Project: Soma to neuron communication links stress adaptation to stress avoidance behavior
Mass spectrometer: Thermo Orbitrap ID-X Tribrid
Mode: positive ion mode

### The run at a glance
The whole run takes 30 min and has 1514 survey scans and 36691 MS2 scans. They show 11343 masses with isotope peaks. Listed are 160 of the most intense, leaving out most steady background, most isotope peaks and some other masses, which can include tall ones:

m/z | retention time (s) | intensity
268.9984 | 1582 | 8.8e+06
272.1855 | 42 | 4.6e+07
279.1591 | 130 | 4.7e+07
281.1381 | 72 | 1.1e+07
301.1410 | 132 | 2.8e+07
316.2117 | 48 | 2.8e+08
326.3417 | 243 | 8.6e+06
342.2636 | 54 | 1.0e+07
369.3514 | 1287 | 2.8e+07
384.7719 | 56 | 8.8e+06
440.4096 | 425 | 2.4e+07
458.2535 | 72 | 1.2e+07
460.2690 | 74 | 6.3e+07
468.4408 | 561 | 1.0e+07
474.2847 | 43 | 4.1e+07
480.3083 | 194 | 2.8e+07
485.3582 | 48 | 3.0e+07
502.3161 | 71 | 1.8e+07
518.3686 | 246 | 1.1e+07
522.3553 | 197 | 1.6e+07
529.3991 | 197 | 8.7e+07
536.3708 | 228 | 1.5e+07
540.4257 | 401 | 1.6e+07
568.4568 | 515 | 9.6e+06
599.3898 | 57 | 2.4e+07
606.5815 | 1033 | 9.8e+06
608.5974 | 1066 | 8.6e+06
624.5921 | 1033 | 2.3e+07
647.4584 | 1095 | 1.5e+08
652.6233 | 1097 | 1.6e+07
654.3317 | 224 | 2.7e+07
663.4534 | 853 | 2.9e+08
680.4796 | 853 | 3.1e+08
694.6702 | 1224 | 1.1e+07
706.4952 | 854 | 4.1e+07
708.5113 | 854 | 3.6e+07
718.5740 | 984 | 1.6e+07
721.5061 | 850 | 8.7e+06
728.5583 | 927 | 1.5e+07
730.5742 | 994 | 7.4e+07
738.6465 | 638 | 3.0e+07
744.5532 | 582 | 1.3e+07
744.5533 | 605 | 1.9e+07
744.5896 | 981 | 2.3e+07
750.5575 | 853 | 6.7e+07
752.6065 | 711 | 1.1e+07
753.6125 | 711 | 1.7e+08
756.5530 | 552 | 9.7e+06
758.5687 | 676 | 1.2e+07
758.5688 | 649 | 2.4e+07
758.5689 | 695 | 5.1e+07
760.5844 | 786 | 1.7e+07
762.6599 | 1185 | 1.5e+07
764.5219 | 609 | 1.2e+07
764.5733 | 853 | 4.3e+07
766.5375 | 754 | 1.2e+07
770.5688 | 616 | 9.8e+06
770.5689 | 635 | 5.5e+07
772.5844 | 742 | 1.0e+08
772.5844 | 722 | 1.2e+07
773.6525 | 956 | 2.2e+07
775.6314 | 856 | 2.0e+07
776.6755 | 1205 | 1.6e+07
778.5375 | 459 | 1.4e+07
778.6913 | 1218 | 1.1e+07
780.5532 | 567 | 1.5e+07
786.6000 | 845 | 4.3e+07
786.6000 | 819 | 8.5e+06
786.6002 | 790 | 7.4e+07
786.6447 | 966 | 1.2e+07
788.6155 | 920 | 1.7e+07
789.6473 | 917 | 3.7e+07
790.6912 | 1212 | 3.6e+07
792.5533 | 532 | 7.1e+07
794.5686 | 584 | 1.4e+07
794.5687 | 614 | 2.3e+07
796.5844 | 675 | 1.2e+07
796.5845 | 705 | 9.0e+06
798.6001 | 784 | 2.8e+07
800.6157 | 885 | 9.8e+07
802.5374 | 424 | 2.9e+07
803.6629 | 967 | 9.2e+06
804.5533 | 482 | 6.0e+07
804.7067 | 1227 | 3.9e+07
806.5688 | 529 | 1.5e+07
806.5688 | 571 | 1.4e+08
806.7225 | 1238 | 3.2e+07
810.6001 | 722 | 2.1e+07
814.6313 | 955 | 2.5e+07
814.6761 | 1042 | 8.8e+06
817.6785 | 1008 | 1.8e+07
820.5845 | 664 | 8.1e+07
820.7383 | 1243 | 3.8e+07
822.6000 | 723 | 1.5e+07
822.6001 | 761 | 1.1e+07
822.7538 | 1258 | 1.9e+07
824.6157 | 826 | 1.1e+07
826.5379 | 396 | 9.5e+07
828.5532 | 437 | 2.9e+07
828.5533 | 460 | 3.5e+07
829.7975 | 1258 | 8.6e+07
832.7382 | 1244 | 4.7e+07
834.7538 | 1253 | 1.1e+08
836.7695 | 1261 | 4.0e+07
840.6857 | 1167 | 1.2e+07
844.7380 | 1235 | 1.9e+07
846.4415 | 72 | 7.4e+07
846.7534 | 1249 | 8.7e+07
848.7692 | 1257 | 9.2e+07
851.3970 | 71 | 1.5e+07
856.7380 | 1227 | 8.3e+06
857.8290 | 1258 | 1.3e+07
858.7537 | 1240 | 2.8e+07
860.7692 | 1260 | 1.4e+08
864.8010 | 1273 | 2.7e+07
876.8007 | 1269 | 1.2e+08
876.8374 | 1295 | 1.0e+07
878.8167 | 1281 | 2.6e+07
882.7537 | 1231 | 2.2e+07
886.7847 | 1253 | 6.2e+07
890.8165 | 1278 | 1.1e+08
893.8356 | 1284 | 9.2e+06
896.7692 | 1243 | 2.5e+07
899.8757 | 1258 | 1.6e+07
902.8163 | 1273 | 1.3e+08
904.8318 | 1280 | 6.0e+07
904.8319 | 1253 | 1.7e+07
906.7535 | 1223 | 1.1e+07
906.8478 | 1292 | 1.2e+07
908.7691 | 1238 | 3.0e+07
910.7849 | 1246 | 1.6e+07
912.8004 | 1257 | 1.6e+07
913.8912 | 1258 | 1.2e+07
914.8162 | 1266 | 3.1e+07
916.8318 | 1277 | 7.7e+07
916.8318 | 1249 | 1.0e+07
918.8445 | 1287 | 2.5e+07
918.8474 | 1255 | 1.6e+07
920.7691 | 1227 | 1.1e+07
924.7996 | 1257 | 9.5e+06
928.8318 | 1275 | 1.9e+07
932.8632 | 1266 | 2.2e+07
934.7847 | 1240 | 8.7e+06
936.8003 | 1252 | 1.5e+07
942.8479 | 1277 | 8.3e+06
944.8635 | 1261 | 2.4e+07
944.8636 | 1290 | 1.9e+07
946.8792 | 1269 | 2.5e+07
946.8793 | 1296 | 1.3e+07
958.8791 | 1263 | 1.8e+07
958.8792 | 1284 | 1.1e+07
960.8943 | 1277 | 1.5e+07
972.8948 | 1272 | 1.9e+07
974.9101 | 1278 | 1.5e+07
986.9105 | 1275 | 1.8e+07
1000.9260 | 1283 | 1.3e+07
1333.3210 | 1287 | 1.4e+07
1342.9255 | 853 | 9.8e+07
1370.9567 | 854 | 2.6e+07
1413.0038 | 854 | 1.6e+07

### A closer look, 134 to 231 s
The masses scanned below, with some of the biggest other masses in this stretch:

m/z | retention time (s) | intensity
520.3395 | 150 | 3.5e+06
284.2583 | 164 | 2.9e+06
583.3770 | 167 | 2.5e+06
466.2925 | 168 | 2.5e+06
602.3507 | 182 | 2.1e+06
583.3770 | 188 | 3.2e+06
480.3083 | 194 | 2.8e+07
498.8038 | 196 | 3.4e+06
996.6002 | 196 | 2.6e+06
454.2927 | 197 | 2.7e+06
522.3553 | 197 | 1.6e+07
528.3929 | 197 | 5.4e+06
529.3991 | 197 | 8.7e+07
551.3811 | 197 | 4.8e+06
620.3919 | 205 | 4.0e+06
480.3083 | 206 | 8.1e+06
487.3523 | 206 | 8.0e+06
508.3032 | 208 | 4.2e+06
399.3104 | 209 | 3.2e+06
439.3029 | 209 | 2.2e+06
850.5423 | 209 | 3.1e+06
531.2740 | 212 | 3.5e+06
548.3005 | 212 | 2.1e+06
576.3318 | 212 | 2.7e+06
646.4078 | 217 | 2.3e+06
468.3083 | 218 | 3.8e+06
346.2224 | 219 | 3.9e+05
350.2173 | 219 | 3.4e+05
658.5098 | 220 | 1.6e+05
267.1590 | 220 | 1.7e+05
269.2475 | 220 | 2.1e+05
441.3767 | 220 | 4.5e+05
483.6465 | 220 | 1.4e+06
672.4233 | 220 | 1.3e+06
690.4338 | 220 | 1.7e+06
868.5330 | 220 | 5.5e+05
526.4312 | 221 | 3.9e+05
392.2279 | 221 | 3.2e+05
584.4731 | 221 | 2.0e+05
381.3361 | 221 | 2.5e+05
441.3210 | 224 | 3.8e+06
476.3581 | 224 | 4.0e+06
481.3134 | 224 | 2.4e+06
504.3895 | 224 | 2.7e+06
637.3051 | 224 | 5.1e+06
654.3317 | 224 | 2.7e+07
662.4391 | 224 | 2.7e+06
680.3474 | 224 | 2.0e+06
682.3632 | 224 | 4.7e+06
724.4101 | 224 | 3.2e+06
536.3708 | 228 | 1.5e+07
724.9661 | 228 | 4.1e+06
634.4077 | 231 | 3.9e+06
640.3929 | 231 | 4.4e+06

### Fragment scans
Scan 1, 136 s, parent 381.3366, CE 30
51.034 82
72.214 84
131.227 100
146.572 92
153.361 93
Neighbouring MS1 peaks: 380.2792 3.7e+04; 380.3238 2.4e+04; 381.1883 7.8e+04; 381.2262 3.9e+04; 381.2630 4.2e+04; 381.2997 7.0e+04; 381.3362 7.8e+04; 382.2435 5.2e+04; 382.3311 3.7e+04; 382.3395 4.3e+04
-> Best ion formula, uncertain: C24H45O3+. This scan alone may not settle the call. Much of the strong signal is not assigned to this ion. The spectrum may be mixed.

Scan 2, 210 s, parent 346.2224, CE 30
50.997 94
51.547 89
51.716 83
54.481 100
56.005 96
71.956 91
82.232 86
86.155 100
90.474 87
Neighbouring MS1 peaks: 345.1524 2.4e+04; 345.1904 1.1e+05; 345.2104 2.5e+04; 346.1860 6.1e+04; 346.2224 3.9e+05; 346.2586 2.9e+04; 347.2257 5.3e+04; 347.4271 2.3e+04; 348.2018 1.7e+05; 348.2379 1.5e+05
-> Best ion formula, uncertain: C17H32NO6+. This scan alone may not settle the call. Much of the strong signal is not assigned to this ion.

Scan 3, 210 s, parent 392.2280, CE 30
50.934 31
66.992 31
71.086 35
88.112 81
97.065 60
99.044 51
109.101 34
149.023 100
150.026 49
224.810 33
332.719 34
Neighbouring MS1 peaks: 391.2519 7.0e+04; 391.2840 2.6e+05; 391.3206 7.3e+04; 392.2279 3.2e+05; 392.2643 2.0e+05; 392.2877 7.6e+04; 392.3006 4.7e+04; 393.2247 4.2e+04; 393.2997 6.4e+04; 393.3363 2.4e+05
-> Best ion formula, uncertain: C18H34NO8+. This scan alone may not settle the call. Estimated probability 0.73. The spectrum may be mixed.
Peak assignments:
- 71.086 = C5H11+
- 88.112 = C5H14N+
- 97.065 = C6H9O+
- 99.044 = C5H7O2+
- 109.101 = C8H13+
- 149.023 = C8H5O3+

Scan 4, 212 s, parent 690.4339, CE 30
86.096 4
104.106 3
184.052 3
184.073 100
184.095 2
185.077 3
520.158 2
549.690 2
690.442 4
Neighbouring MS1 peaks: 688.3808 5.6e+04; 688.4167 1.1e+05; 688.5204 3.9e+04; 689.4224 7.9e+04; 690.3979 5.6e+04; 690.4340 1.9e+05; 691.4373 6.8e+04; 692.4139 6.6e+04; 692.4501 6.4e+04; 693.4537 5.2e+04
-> Best ion formula, uncertain: C35H65NO10P+. This ion alone may not settle the call. Estimated probability 0.78.
Peak assignments:
- 86.096 = C5H12N+
- 184.073 = C5H15NO4P+

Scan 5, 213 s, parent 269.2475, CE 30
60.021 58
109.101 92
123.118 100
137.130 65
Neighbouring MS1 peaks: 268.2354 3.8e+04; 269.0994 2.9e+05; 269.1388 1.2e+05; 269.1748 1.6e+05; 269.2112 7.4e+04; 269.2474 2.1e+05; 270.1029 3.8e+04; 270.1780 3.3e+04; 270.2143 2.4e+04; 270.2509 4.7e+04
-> Best ion formula, uncertain: C17H33O2+. This scan alone may not settle the call. The spectrum may be mixed.

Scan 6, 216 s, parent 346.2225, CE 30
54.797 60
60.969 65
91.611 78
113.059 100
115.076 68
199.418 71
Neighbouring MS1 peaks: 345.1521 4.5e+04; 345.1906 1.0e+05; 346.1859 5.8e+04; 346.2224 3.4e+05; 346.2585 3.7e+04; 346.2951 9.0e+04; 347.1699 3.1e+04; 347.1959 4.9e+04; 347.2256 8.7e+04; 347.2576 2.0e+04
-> The ion is C17H32NO6+. This scan alone may not settle the call. Much of the strong signal is not assigned to this ion.

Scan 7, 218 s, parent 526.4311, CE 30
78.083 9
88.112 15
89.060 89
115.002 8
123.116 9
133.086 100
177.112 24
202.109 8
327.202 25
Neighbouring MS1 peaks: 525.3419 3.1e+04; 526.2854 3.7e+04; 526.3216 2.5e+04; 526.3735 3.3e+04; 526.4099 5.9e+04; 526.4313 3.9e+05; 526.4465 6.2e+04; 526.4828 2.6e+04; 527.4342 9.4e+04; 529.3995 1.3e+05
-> Likely formula C27H56O8 ([M+NH4]+, ion C27H60NO8+). Estimated probability 0.96.
Peak assignments:
- 115.002 = C4H3O4+
- 327.202 = C14H31O8+
Structure candidates for C27H56O8 [M+NH4]+, most likely first:
- 19% CCCCCCCCCCCCCOCCOCCOCCOCCOCCOCCOCCO
- 10% CCCCCCCCCCCC(C)OCCOCCOCCOCCOCCOCCOCCO (in silico)
- 71% none of these

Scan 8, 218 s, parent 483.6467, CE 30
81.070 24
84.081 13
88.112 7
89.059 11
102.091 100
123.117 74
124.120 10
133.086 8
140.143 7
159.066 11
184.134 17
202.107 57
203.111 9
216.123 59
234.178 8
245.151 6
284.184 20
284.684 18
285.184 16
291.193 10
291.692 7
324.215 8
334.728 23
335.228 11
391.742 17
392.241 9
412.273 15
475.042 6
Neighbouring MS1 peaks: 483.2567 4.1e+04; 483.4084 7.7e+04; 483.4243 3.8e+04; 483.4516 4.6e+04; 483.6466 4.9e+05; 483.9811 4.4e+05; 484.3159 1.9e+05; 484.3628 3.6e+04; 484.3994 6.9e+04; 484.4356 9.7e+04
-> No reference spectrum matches. No formula scored well. Fragments with one fitting formula: 159.066 C8H7N4+, 140.143 C9H18N+, 133.086 C6H13O3+, 123.117 C9H15+, 102.091 C5H12NO+, 89.059 C4H9O2+, 88.112 C5H14N+, 84.081 C5H10N+, 81.070 C6H9+. The spectrum may be mixed.

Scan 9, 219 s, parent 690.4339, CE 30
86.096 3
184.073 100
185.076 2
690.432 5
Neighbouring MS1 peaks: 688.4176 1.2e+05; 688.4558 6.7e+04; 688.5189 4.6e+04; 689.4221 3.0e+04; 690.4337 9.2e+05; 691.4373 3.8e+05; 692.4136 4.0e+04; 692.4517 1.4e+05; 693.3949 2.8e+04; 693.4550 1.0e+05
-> A weak lead: PS 29:2, C35H64NO10P, [M+H]+. Estimated probability 0.56.
Peak assignments:
- 184.073 = C5H15NO4P+
- 690.432 = C35H65NO10P+ (precursor)

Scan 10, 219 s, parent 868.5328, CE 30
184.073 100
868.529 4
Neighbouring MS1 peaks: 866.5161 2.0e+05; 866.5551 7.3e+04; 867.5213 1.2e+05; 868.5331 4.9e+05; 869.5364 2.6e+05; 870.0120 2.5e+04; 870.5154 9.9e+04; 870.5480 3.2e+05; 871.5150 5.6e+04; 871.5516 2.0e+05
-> Best ion formula, uncertain: C46H79NO12P+. Estimated probability 0.69.
Peak assignments:
- 184.073 = C5H15NO4P+
- 868.529 = C46H79NO12P+ (precursor)

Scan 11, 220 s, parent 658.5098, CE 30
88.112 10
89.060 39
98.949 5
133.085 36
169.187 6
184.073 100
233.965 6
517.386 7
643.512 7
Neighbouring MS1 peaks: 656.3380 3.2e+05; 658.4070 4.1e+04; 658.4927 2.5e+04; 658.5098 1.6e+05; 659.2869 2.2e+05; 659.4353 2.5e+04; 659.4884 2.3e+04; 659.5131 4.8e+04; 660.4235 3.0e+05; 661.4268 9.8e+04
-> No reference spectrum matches. No formula scored well. Fragments with one fitting formula: 133.085 C6H13O3+, 89.060 C4H9O2+, 88.112 C5H14N+. The spectrum may be mixed.

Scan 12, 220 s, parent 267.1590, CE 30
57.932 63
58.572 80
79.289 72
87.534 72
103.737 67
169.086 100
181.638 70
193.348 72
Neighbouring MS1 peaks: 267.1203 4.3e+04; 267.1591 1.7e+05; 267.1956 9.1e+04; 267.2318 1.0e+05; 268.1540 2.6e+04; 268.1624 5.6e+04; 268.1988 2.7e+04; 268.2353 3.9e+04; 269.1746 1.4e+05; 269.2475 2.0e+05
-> Best ion formula, uncertain: C15H23O4+. This scan alone may not settle the call. Much of the strong signal is not assigned to this ion. The spectrum may be mixed.

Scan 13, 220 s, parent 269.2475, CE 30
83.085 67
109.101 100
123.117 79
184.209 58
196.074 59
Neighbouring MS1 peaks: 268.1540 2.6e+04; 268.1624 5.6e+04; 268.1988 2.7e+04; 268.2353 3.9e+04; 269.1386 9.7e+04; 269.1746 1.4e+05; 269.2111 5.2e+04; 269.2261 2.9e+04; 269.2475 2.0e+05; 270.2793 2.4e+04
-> The ion is C17H33O2+. Estimated probability 0.98.
Peak assignments:
- 83.085 = C6H11+
- 109.101 = C8H13+
- 123.117 = C9H15+
Structure candidates for C17H32O2 [M+H]+, most likely first:
- 9% 10Z-Pentadecenyl acetate, CCCCC=CCCCCCCCCCOC(C)=O
- 3% CC1CC(CC2CC(C)C(O)C(C)C2)CC(C)C1O
- 88% none of these

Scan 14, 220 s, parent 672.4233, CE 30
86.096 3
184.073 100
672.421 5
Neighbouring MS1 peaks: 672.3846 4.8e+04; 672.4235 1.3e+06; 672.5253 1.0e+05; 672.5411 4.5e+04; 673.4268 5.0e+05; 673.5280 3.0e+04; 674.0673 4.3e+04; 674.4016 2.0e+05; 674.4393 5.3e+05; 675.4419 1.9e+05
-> Likely formula C35H62NO9P ([M+H]+, ion C35H63NO9P+). Estimated probability 0.85. Class: Glycerophospholipids.
Peak assignments:
- 184.073 = C5H15NO4P+
- 672.421 = C35H63NO9P+ (precursor)

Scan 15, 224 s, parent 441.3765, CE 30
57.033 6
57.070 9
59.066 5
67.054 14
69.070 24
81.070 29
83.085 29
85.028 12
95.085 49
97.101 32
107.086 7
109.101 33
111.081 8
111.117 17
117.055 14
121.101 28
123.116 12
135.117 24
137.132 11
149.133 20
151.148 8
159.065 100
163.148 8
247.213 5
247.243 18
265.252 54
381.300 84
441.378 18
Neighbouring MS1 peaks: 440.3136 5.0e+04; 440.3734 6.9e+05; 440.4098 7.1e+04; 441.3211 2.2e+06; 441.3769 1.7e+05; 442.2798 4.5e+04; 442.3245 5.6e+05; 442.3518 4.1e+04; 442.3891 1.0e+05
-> Best ion formula, uncertain: C26H50NO4+. The selected precursor is its M+1 isotope peak. Estimated probability 0.76. The spectrum may be mixed.

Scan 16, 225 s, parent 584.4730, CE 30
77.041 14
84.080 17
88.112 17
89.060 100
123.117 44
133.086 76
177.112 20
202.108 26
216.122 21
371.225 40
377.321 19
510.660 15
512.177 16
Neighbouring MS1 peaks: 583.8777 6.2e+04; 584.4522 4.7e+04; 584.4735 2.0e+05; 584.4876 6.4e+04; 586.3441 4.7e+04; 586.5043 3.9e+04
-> The ion is C30H66NO9+. Estimated probability 0.97. Class: Organooxygen compounds.
Peak assignments:
- 89.060 = C4H9O2+
- 123.117 = C9H15+
- 133.086 = C6H13O3+
- 177.112 = C8H17O4+
- 202.108 = C9H16NO4+
- 216.122 = C10H18NO4+

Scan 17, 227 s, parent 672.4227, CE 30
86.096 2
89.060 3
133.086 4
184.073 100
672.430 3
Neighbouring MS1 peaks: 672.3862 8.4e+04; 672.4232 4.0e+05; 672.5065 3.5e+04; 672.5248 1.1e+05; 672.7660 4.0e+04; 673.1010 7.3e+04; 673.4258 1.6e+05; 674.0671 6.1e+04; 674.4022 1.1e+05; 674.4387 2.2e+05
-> Likely formula C35H62NO9P ([M+H]+, ion C35H63NO9P+). Estimated probability 0.85. Class: Glycerophospholipids.
Peak assignments:
- 184.073 = C5H15NO4P+
- 672.430 = C35H63NO9P+ (precursor)

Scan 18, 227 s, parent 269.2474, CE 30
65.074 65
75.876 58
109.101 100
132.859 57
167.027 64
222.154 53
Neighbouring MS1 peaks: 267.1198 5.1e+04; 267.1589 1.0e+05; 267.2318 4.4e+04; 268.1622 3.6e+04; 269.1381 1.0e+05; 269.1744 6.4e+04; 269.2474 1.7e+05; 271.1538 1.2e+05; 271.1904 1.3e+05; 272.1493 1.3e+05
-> Best ion formula, uncertain: C17H33O2+. This scan alone may not settle the call. Much of the strong signal is not assigned to this ion.

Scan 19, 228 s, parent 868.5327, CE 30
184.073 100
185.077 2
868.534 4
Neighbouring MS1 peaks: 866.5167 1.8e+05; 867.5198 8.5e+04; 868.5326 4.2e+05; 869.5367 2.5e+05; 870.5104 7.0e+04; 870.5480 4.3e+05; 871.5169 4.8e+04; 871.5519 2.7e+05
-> Best ion formula, uncertain: C46H79NO12P+. Estimated probability 0.69.
Peak assignments:
- 184.073 = C5H15NO4P+
- 868.534 = C46H79NO12P+ (precursor)

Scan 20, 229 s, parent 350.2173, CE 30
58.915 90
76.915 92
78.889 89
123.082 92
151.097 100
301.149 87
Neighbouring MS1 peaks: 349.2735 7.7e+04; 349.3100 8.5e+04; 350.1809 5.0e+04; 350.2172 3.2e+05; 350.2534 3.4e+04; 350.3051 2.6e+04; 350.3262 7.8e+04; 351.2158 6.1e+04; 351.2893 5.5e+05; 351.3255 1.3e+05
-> Best ion formula, uncertain: C16H32NO7+. This scan alone may not settle the call. Much of the strong signal is not assigned to this ion.

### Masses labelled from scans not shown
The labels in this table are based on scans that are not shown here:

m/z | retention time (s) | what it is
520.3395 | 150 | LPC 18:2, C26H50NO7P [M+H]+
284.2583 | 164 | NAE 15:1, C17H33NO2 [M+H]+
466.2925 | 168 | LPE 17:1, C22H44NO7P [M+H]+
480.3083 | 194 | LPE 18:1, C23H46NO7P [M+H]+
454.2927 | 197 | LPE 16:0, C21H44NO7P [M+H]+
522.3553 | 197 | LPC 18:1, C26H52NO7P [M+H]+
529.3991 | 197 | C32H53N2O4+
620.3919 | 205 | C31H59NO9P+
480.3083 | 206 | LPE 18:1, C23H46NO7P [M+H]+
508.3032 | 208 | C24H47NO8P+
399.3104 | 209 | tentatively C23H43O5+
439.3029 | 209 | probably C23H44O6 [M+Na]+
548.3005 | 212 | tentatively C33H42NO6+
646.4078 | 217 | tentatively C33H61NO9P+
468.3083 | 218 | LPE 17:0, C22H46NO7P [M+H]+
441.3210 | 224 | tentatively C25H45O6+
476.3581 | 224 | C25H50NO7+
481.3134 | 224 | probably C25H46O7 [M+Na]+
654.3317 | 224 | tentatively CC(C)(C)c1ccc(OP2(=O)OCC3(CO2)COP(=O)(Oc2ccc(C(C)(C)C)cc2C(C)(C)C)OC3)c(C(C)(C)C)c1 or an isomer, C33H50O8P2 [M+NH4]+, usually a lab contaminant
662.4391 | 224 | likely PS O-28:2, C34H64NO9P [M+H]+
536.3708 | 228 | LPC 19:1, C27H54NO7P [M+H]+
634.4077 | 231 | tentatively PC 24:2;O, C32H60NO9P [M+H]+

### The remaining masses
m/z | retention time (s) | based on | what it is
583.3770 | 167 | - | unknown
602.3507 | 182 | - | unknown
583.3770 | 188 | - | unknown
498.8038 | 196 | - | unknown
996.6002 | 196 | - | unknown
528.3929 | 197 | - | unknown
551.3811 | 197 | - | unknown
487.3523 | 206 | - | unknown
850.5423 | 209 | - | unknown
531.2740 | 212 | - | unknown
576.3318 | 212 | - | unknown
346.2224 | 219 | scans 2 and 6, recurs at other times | tentatively C17H32NO6+ (the spectrum may be mixed) (perhaps background, or a peak's tail)
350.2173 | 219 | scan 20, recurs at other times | tentatively C16H32NO7+ (the spectrum may be mixed) (perhaps background, or a peak's tail)
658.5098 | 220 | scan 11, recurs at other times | unknown (perhaps background, or a peak's tail)
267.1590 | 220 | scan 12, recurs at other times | tentatively C15H23O4+ (the spectrum may be mixed) (perhaps background, or a peak's tail)
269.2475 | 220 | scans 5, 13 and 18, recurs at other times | tentatively C17H33O2+ (the spectrum may be mixed) (perhaps background, or a peak's tail)
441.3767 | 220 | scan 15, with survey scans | probably an isotope peak of 440.3733
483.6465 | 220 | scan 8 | unknown
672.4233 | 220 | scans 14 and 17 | probably C35H62NO9P [M+H]+
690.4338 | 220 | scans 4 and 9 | tentatively PS 29:2, C35H64NO10P [M+H]+
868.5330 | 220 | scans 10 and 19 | tentatively C46H79NO12P+
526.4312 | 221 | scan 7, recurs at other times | probably C27H56O8 [M+NH4]+ (perhaps background, or a peak's tail)
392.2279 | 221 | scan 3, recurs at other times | tentatively C18H34NO8+ (the spectrum may be mixed) (perhaps background, or a peak's tail)
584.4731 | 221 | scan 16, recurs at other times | C30H66NO9+ (perhaps background, or a peak's tail)
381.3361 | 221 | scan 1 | tentatively C24H45O3+ (the spectrum may be mixed)
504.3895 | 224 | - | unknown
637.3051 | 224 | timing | probably [M+H]+ of the molecule that gives 654.3317 (C33H50O8P2), usually a lab contaminant
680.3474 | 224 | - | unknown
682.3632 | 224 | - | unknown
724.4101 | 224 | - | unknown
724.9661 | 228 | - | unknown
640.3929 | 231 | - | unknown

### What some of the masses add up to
- At 224 s, 2 masses probably come from one molecule, tentatively CC(C)(C)c1ccc(OP2(=O)OCC3(CO2)COP(=O)(Oc2ccc(C(C)(C)C)cc2C(C)(C)C)OC3)c(C(C)(C)C)c1 or an isomer (C33H50O8P2), usually a lab contaminant: 654.3317 [M+NH4]+ and 637.3051 [M+H]+.